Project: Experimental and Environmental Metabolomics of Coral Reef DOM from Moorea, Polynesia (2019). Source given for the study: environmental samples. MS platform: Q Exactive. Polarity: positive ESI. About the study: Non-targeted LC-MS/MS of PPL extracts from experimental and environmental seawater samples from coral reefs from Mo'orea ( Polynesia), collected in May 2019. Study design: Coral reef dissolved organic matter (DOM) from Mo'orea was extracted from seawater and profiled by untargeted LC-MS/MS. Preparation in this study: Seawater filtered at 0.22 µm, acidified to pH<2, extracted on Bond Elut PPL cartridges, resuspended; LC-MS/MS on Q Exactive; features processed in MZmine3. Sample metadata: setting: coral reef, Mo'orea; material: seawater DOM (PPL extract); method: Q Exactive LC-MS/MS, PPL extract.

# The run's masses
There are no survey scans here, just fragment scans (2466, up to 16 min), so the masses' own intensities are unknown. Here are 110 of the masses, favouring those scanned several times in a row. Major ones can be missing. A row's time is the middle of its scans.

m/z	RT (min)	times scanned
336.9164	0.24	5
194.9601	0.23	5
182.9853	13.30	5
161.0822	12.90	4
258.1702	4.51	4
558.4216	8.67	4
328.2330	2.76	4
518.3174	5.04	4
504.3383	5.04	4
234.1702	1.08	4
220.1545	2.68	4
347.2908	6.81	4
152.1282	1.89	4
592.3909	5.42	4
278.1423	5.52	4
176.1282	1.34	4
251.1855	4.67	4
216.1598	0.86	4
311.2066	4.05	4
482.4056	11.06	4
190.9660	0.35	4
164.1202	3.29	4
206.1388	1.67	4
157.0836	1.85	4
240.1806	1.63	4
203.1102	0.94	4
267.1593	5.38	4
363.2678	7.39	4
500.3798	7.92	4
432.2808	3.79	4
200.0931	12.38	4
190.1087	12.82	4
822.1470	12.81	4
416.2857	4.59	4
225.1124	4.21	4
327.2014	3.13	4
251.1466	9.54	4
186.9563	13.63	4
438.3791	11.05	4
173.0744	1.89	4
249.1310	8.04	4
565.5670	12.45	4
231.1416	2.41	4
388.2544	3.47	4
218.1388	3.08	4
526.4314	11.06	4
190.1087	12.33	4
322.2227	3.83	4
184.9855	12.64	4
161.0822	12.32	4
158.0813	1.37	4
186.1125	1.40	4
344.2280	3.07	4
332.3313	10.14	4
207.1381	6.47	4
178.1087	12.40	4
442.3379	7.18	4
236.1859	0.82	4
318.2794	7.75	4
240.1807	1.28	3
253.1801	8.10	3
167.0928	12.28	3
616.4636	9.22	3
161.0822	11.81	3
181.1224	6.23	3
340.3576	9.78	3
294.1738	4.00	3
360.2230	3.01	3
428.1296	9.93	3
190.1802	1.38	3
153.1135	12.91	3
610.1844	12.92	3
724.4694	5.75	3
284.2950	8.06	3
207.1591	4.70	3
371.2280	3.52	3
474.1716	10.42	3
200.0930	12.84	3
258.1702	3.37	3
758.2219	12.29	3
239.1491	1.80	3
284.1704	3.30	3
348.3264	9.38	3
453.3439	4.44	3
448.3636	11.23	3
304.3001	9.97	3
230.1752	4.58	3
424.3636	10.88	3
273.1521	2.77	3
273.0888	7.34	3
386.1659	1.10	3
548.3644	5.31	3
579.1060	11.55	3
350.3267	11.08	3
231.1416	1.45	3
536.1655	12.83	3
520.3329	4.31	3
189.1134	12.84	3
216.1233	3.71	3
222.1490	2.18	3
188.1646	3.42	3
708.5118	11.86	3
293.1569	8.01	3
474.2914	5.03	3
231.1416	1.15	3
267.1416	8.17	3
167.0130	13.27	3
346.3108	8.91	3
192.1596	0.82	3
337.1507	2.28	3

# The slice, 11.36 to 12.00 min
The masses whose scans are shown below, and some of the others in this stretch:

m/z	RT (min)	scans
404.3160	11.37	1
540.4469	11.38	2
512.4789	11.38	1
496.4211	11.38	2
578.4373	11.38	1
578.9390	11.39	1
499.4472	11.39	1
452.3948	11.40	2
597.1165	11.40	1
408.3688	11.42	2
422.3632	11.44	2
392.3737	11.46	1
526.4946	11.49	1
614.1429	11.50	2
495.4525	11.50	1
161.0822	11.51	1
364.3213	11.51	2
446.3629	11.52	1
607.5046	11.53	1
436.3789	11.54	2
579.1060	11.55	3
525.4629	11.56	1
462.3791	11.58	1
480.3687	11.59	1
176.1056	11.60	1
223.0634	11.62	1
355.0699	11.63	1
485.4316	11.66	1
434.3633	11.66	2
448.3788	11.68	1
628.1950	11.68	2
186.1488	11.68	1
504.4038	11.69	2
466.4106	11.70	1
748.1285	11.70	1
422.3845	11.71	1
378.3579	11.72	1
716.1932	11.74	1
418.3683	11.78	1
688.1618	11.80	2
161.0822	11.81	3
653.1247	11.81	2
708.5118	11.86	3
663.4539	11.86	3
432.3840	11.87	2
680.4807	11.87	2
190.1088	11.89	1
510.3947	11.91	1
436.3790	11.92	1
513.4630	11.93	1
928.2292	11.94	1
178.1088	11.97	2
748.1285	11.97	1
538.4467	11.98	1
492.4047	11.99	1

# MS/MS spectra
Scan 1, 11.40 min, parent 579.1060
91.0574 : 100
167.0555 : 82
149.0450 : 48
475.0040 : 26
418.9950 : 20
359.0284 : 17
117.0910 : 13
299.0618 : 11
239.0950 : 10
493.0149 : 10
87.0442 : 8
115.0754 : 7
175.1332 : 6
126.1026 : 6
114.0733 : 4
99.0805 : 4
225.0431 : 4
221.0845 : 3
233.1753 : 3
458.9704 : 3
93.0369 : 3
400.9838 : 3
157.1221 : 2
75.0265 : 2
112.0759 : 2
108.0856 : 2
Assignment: Likely siloxane background ion. Confidence 0.95.

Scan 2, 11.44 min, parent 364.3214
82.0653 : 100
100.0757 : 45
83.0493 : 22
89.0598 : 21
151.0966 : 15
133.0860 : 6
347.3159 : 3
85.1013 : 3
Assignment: Ion formula C23H42NO2+; adduct and structure open. A better scan would help confirm this. Confidence 0.97.
Assigned peaks:
  82.0653 = C5H8N+
  83.0493 = C5H7O+
  100.0757 = C5H10NO+

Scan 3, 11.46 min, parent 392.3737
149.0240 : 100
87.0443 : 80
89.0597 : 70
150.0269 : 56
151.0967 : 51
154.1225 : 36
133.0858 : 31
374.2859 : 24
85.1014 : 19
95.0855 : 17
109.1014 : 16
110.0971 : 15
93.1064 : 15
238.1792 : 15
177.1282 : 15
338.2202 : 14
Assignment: Tentative composition C22H50NO4+. Confidence 0.82.
Assigned peaks:
  85.1014 = C6H13+
  87.0443 = C4H7O2+
  95.0855 = C7H11+
  109.1014 = C8H13+
  151.0967 = C6H15O4+
  154.1225 = C9H16NO+

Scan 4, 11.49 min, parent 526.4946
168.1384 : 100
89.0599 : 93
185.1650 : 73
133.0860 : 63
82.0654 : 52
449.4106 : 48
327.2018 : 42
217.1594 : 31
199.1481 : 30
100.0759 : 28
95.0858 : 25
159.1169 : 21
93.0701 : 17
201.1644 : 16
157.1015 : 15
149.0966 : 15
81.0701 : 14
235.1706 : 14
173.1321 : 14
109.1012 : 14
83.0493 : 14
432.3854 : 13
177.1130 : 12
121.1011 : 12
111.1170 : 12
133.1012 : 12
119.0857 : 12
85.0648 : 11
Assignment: Small ions: 173.1321 C13H17+, 168.1384 C10H18NO+, 159.1169 C12H15+, 157.1015 C12H13+, 149.0966 C10H13O+, 133.1012 C10H13+, 133.0860 C6H13O3+, 121.1011 C9H13+, 119.0857 C9H11+, 111.1170 C8H15+, 109.1012 C8H13+, 100.0759 C5H10NO+, 95.0858 C7H11+, 93.0701 C7H9+, 89.0599 C4H9O2+, 85.0648 C5H9O+, 83.0493 C5H7O+, 82.0654 C5H8N+, 81.0701 C6H9+. No confident formula. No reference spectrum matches.

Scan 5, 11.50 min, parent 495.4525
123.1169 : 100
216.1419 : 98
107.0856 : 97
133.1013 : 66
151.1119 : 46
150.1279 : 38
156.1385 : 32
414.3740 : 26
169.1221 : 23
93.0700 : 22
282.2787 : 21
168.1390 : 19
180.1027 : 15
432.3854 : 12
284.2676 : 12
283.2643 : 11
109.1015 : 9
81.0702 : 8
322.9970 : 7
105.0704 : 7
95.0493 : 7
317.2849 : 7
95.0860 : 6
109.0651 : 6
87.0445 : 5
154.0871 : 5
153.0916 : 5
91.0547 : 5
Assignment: Small ions: 169.1221 C10H17O2+, 156.1385 C9H18NO+, 153.0916 C9H13O2+, 151.1119 C10H15O+, 150.1279 C10H16N+, 133.1013 C10H13+, 123.1169 C9H15+, 109.1015 C8H13+, 109.0651 C7H9O+, 107.0856 C8H11+, 105.0704 C8H9+, 95.0860 C7H11+, 95.0493 C6H7O+, 93.0700 C7H9+, 91.0547 C7H7+, 87.0445 C4H7O2+, 81.0702 C6H9+. No confident formula. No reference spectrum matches.

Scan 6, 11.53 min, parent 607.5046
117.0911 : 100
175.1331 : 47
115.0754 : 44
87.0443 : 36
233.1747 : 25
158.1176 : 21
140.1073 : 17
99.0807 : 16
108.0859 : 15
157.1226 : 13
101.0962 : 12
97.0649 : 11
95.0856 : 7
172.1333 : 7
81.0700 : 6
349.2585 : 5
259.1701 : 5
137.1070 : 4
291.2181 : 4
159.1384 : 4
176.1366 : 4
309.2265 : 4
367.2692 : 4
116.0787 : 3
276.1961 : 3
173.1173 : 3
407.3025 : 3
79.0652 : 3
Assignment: Tentative composition C36H67N2O5+. A better scan would help confirm this. Confidence 0.81.
Assigned peaks:
  81.0700 = C6H9+
  87.0443 = C4H7O2+
  95.0856 = C7H11+
  97.0649 = C6H9O+
  99.0807 = C6H11O+
  101.0962 = C6H13O+
  115.0754 = C6H11O2+
  117.0911 = C6H13O2+
  137.1070 = C8H13N2+
  140.1073 = C8H14NO+
  157.1226 = C9H17O2+
  158.1176 = C8H16NO2+
  159.1384 = C9H19O2+
  172.1333 = C9H18NO2+
  175.1331 = C9H19O3+
  233.1747 = C12H25O4+
  259.1701 = C17H23O2+

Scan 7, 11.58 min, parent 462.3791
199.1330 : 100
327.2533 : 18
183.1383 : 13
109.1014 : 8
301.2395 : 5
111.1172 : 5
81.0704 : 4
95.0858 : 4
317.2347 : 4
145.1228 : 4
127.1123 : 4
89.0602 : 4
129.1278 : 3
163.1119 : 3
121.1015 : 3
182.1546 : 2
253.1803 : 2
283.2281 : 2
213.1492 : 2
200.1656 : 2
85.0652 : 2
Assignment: Tentative composition C25H52NO6+. Confidence 0.59.
Assigned peaks:
  81.0704 = C6H9+
  95.0858 = C7H11+
  109.1014 = C8H13+
  111.1172 = C8H15+
  145.1228 = C8H17O2+
  183.1383 = C11H19O2+
  199.1330 = C11H19O3+

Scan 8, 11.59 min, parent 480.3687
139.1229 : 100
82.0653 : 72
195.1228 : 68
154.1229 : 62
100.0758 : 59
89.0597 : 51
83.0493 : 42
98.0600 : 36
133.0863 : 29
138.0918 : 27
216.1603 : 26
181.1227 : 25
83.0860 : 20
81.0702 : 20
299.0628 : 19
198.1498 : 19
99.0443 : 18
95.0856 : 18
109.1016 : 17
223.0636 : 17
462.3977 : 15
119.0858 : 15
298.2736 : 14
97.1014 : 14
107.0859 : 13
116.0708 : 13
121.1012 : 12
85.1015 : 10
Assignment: Tentative composition C28H50NO5+. This ion alone may not settle the call. Confidence 0.63.
Assigned peaks:
  81.0702 = C6H9+
  82.0653 = C5H8N+
  83.0493 = C5H7O+
  83.0860 = C6H11+
  85.1015 = C6H13+
  95.0856 = C7H11+
  97.1014 = C7H13+
  98.0600 = C5H8NO+
  99.0443 = C5H7O2+
  100.0758 = C5H10NO+
  107.0859 = C8H11+
  109.1016 = C8H13+
  116.0708 = C5H10NO2+
  119.0858 = C9H11+
  121.1012 = C9H13+
  138.0918 = C8H12NO+
  154.1229 = C9H16NO+
  181.1227 = C11H17O2+
  195.1228 = C8H19O5+
  198.1498 = C11H20NO2+
  216.1603 = C11H22NO3+
  298.2736 = C18H36NO2+

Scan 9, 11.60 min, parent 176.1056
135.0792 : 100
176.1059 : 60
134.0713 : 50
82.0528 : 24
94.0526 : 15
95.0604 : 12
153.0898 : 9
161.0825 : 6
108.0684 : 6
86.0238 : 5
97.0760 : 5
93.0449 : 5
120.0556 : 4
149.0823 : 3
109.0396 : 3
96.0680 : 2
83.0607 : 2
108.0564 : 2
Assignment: Small ions: 161.0825 C8H9N4+, 134.0713 C7H8N3+. No confident formula. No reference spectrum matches.

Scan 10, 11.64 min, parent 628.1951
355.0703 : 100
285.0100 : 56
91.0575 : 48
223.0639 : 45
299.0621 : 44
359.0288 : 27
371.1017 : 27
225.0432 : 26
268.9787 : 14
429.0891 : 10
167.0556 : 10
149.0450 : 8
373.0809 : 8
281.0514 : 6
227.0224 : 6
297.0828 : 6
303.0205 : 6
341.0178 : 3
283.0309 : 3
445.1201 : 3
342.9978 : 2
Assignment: Likely siloxane background ion. Confidence 0.95.

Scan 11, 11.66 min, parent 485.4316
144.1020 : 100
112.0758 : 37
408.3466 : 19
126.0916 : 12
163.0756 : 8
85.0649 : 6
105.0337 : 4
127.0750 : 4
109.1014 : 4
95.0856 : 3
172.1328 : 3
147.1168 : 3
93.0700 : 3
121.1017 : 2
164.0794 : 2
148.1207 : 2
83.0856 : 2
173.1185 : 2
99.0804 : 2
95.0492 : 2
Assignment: Tentative composition C28H57N2O4+. This ion alone may not settle the call. Confidence 0.55.
Assigned peaks:
  85.0649 = C5H9O+
  105.0337 = C7H5O+
  112.0758 = C6H10NO+
  126.0916 = C7H12NO+
  144.1020 = C7H14NO2+
  163.0756 = C10H11O2+
  408.3466 = C25H46NO3+

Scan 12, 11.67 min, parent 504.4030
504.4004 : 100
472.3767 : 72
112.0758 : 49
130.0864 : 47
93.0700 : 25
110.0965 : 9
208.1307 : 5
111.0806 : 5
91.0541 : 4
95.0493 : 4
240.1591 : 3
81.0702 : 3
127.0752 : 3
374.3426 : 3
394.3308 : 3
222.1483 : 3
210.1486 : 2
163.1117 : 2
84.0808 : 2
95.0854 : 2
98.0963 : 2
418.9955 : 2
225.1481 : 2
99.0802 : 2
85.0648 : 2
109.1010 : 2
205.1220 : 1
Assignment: Precursor loses CH4O to 472.3767. Small ions: 130.0864 C6H12NO2+, 112.0758 C6H10NO+, 111.0806 C7H11O+, 110.0965 C7H12N+, 95.0493 C6H7O+, 93.0700 C7H9+, 91.0541 C7H7+. No confident formula. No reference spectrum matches.

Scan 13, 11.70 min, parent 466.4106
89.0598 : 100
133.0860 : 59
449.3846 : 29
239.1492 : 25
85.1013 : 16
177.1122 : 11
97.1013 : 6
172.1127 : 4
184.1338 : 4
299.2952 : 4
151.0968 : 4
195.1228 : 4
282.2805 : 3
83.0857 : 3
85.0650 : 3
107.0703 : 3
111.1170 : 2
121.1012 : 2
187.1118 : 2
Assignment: [M+NH4]+ of C25H52O6; a weak lead is CCCCCCCCCCCCCCCOCCOCCOCCOCCOCCO or something close to it. Confidence 0.52. Likely class: Organooxygen compounds.
Assigned peaks:
  85.1013 = C6H13+
  97.1013 = C7H13+
  184.1338 = C10H18NO2+
  239.1492 = C10H23O6+
  449.3846 = C25H53O6+ (NH3 lost)

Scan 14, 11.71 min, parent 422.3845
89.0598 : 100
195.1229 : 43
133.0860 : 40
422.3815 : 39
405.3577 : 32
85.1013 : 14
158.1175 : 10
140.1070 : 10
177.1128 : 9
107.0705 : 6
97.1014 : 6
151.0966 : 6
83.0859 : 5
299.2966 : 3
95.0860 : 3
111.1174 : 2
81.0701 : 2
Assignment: [M+NH4]+ of C23H48O5; a weak lead is 2-[2-[2-(2-pentadecoxyethoxy)ethoxy]ethoxy]ethanol, CCCCCCCCCCCCCCCOCCOCCOCCOCCO or something close to it. Confidence 0.56.
Assigned peaks:
  83.0859 = C6H11+
  85.1013 = C6H13+
  97.1014 = C7H13+
  107.0705 = C4H11O3+
  151.0966 = C6H15O4+
  158.1175 = C8H16NO2+
  195.1229 = C8H19O5+
  405.3577 = C23H49O5+ (NH3 lost)
  422.3815 = C23H52NO5+ (precursor)

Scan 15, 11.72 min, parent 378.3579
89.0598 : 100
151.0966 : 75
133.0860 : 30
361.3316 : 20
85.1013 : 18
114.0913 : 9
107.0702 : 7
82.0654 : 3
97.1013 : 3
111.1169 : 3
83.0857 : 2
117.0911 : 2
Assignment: [M+NH4]+ of C21H44O4; a weak lead is 2-[2-(2-pentadecoxyethoxy)ethoxy]ethanol, CCCCCCCCCCCCCCCOCCOCCOCCO or something close to it. Confidence 0.66. Likely class: Organooxygen compounds.
Assigned peaks:
  85.1013 = C6H13+
  107.0702 = C4H11O3+
  151.0966 = C6H15O4+
  361.3316 = C21H45O4+ (NH3 lost)

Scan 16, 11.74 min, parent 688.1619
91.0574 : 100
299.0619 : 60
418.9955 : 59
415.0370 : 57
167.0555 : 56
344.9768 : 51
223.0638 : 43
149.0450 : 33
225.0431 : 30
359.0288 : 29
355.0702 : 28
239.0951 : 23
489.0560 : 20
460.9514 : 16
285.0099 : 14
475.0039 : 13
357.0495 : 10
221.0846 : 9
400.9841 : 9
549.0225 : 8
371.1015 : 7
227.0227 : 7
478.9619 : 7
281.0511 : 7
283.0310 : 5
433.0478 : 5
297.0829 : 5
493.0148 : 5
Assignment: Likely siloxane background ion. Confidence 0.95.

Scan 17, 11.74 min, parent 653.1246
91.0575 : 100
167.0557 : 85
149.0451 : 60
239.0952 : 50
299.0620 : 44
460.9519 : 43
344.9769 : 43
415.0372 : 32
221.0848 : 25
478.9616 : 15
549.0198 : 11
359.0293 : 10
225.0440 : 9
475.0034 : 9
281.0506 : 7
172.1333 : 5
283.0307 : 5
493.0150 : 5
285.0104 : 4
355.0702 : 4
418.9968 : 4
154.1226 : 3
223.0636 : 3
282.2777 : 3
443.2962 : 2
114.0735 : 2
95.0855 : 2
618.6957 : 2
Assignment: Likely siloxane background ion. Confidence 0.95.

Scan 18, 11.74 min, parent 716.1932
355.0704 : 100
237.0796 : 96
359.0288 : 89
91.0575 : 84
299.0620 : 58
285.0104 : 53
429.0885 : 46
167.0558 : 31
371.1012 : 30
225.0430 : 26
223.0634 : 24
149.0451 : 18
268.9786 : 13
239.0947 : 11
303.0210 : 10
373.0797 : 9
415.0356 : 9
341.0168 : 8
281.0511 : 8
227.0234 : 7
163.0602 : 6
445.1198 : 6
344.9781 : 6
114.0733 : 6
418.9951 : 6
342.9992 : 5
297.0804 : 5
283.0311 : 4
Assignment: Likely siloxane background ion. Confidence 0.95.

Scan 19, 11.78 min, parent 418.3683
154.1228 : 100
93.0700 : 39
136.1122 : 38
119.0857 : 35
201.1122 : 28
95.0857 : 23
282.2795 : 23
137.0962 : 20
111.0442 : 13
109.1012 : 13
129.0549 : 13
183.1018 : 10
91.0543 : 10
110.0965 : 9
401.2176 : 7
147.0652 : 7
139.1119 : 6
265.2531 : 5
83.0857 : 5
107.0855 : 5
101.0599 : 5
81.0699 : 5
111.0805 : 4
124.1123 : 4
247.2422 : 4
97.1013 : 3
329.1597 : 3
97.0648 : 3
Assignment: Tentative composition C27H48NO2+. Confidence 0.60.
Assigned peaks:
  81.0699 = C6H9+
  83.0857 = C6H11+
  91.0543 = C7H7+
  93.0700 = C7H9+
  95.0857 = C7H11+
  101.0599 = C5H9O2+
  107.0855 = C8H11+
  109.1012 = C8H13+
  110.0965 = C7H12N+
  111.0442 = C6H7O2+
  111.0805 = C7H11O+
  119.0857 = C9H11+
  136.1122 = C9H14N+
  137.0962 = C9H13O+
  139.1119 = C9H15O+
  154.1228 = C9H16NO+
  265.2531 = C18H33O+
  282.2795 = C18H36NO+

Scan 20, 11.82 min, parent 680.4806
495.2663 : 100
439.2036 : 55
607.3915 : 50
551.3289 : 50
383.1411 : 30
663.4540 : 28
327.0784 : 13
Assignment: [M+NH4]+ of C42H63O4P, probably Tris(2,4-di-tert-butylphenyl)phosphate, CC(C)(C)c1ccc(OP(=O)(Oc2ccc(C(C)(C)C)cc2C(C)(C)C)Oc2ccc(C(C)(C)C)cc2C(C)(C)C)c(C(C)(C)C)c1. Confidence 0.84. Likely class: Organic phosphoric acids and derivatives.
Assigned peaks:
  327.0784 = C18H16O4P+
  383.1411 = C22H24O4P+
  439.2036 = C26H32O4P+
  495.2663 = C30H40O4P+
  551.3289 = C34H48O4P+
  607.3915 = C38H56O4P+ (C4H11N lost)
  663.4540 = C42H64O4P+ (NH3 lost)
Chance of each structure for C42H63O4P [M+NH4]+:
  Tris(2,4-di-tert-butylphenyl)phosphate, CC(C)(C)c1ccc(OP(=O)(Oc2ccc(C(C)(C)C)cc2C(C)(C)C)Oc2ccc(C(C)(C)C)cc2C(C)(C)C)c(C(C)(C)C)c1 0.84
  not listed 0.16

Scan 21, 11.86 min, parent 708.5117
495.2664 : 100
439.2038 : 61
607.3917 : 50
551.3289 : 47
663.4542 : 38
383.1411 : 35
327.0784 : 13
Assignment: Precursor loses C2H7N to 663.4542. Tentative formulas, best first: C44H71NO4P+ 0.18. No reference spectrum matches.

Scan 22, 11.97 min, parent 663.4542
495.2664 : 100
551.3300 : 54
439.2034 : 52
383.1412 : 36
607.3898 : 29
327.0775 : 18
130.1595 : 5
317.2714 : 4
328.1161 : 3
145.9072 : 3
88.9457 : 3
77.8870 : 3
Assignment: Elutes with scan 20, and together they fit one molecule, C42H63O4P, as [M+NH4]+ there and [M+H]+ here. Neutral formula C42H63O4P ([M+H]+); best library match Tris(2,4-di-tert-butylphenyl)phosphate, SMILES O(c1ccc(C(C)(C)C)cc1C(C)(C)C)P(=O)(Oc1ccc(C(C)(C)C)cc1C(C)(C)C)Oc1ccc(C(C)(C)C)cc1C(C)(C)C.
Assigned peaks:
  383.1412 = C22H24O4P+
  439.2034 = C26H32O4P+
  495.2664 = C30H40O4P+
  551.3300 = C34H48O4P+
  607.3898 = C38H56O4P+ (C4H8 lost)

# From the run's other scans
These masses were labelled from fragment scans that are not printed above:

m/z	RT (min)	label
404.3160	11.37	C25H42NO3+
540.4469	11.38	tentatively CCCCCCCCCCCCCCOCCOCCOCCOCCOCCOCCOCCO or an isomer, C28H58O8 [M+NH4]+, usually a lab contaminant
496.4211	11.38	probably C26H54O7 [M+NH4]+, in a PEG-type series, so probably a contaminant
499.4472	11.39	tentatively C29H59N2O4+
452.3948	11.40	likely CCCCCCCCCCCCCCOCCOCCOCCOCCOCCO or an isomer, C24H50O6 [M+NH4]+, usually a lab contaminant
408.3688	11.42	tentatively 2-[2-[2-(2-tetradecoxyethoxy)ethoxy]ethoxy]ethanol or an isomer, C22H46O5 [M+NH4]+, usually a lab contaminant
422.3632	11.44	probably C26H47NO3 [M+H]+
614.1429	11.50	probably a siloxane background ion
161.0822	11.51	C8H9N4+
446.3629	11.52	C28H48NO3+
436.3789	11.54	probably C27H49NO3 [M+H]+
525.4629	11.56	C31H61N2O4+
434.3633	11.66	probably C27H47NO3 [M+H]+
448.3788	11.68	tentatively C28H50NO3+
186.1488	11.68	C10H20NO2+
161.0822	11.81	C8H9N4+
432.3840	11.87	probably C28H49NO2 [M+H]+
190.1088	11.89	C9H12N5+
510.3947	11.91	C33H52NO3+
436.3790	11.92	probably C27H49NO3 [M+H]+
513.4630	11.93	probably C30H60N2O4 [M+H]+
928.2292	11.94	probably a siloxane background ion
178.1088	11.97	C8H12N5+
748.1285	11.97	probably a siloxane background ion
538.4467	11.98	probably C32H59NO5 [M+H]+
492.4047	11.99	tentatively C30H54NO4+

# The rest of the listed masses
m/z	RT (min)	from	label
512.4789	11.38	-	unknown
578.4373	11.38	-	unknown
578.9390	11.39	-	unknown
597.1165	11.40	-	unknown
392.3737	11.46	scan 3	tentatively C22H50NO4+
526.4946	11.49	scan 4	unknown
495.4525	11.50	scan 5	unknown
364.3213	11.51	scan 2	probably C23H42NO2+
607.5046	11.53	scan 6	tentatively C36H67N2O5+
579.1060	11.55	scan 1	probably a siloxane background ion
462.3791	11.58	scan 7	tentatively C25H52NO6+
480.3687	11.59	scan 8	tentatively C28H50NO5+
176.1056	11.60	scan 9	unknown
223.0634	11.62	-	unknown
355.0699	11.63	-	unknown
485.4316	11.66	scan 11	tentatively C28H57N2O4+
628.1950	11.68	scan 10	probably a siloxane background ion
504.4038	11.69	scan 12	unknown
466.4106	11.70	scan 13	tentatively CCCCCCCCCCCCCCCOCCOCCOCCOCCOCCO or an isomer, C25H52O6 [M+NH4]+, usually a lab contaminant
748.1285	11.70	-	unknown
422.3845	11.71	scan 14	tentatively 2-[2-[2-(2-pentadecoxyethoxy)ethoxy]ethoxy]ethanol or an isomer, C23H48O5 [M+NH4]+, usually a lab contaminant
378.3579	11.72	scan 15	tentatively 2-[2-(2-pentadecoxyethoxy)ethoxy]ethanol or an isomer, C21H44O4 [M+NH4]+, usually a lab contaminant
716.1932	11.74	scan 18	probably a siloxane background ion
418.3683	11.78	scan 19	tentatively C27H48NO2+
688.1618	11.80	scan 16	probably a siloxane background ion
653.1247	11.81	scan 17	probably a siloxane background ion
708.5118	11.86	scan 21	unknown
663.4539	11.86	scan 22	putatively Tris(2,4-di-tert-butylphenyl)phosphate, C42H63O4P [M+H]+, usually a lab contaminant
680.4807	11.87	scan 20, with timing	probably [M+NH4]+ of the molecule that gives 663.4539 (putatively Tris(2,4-di-tert-butylphenyl)phosphate), usually a lab contaminant

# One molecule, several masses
- At 11.86 min, 2 masses probably come from one molecule, putatively Tris(2,4-di-tert-butylphenyl)phosphate (C42H63O4P), usually a lab contaminant: 663.4539 [M+H]+ and 680.4807 [M+NH4]+.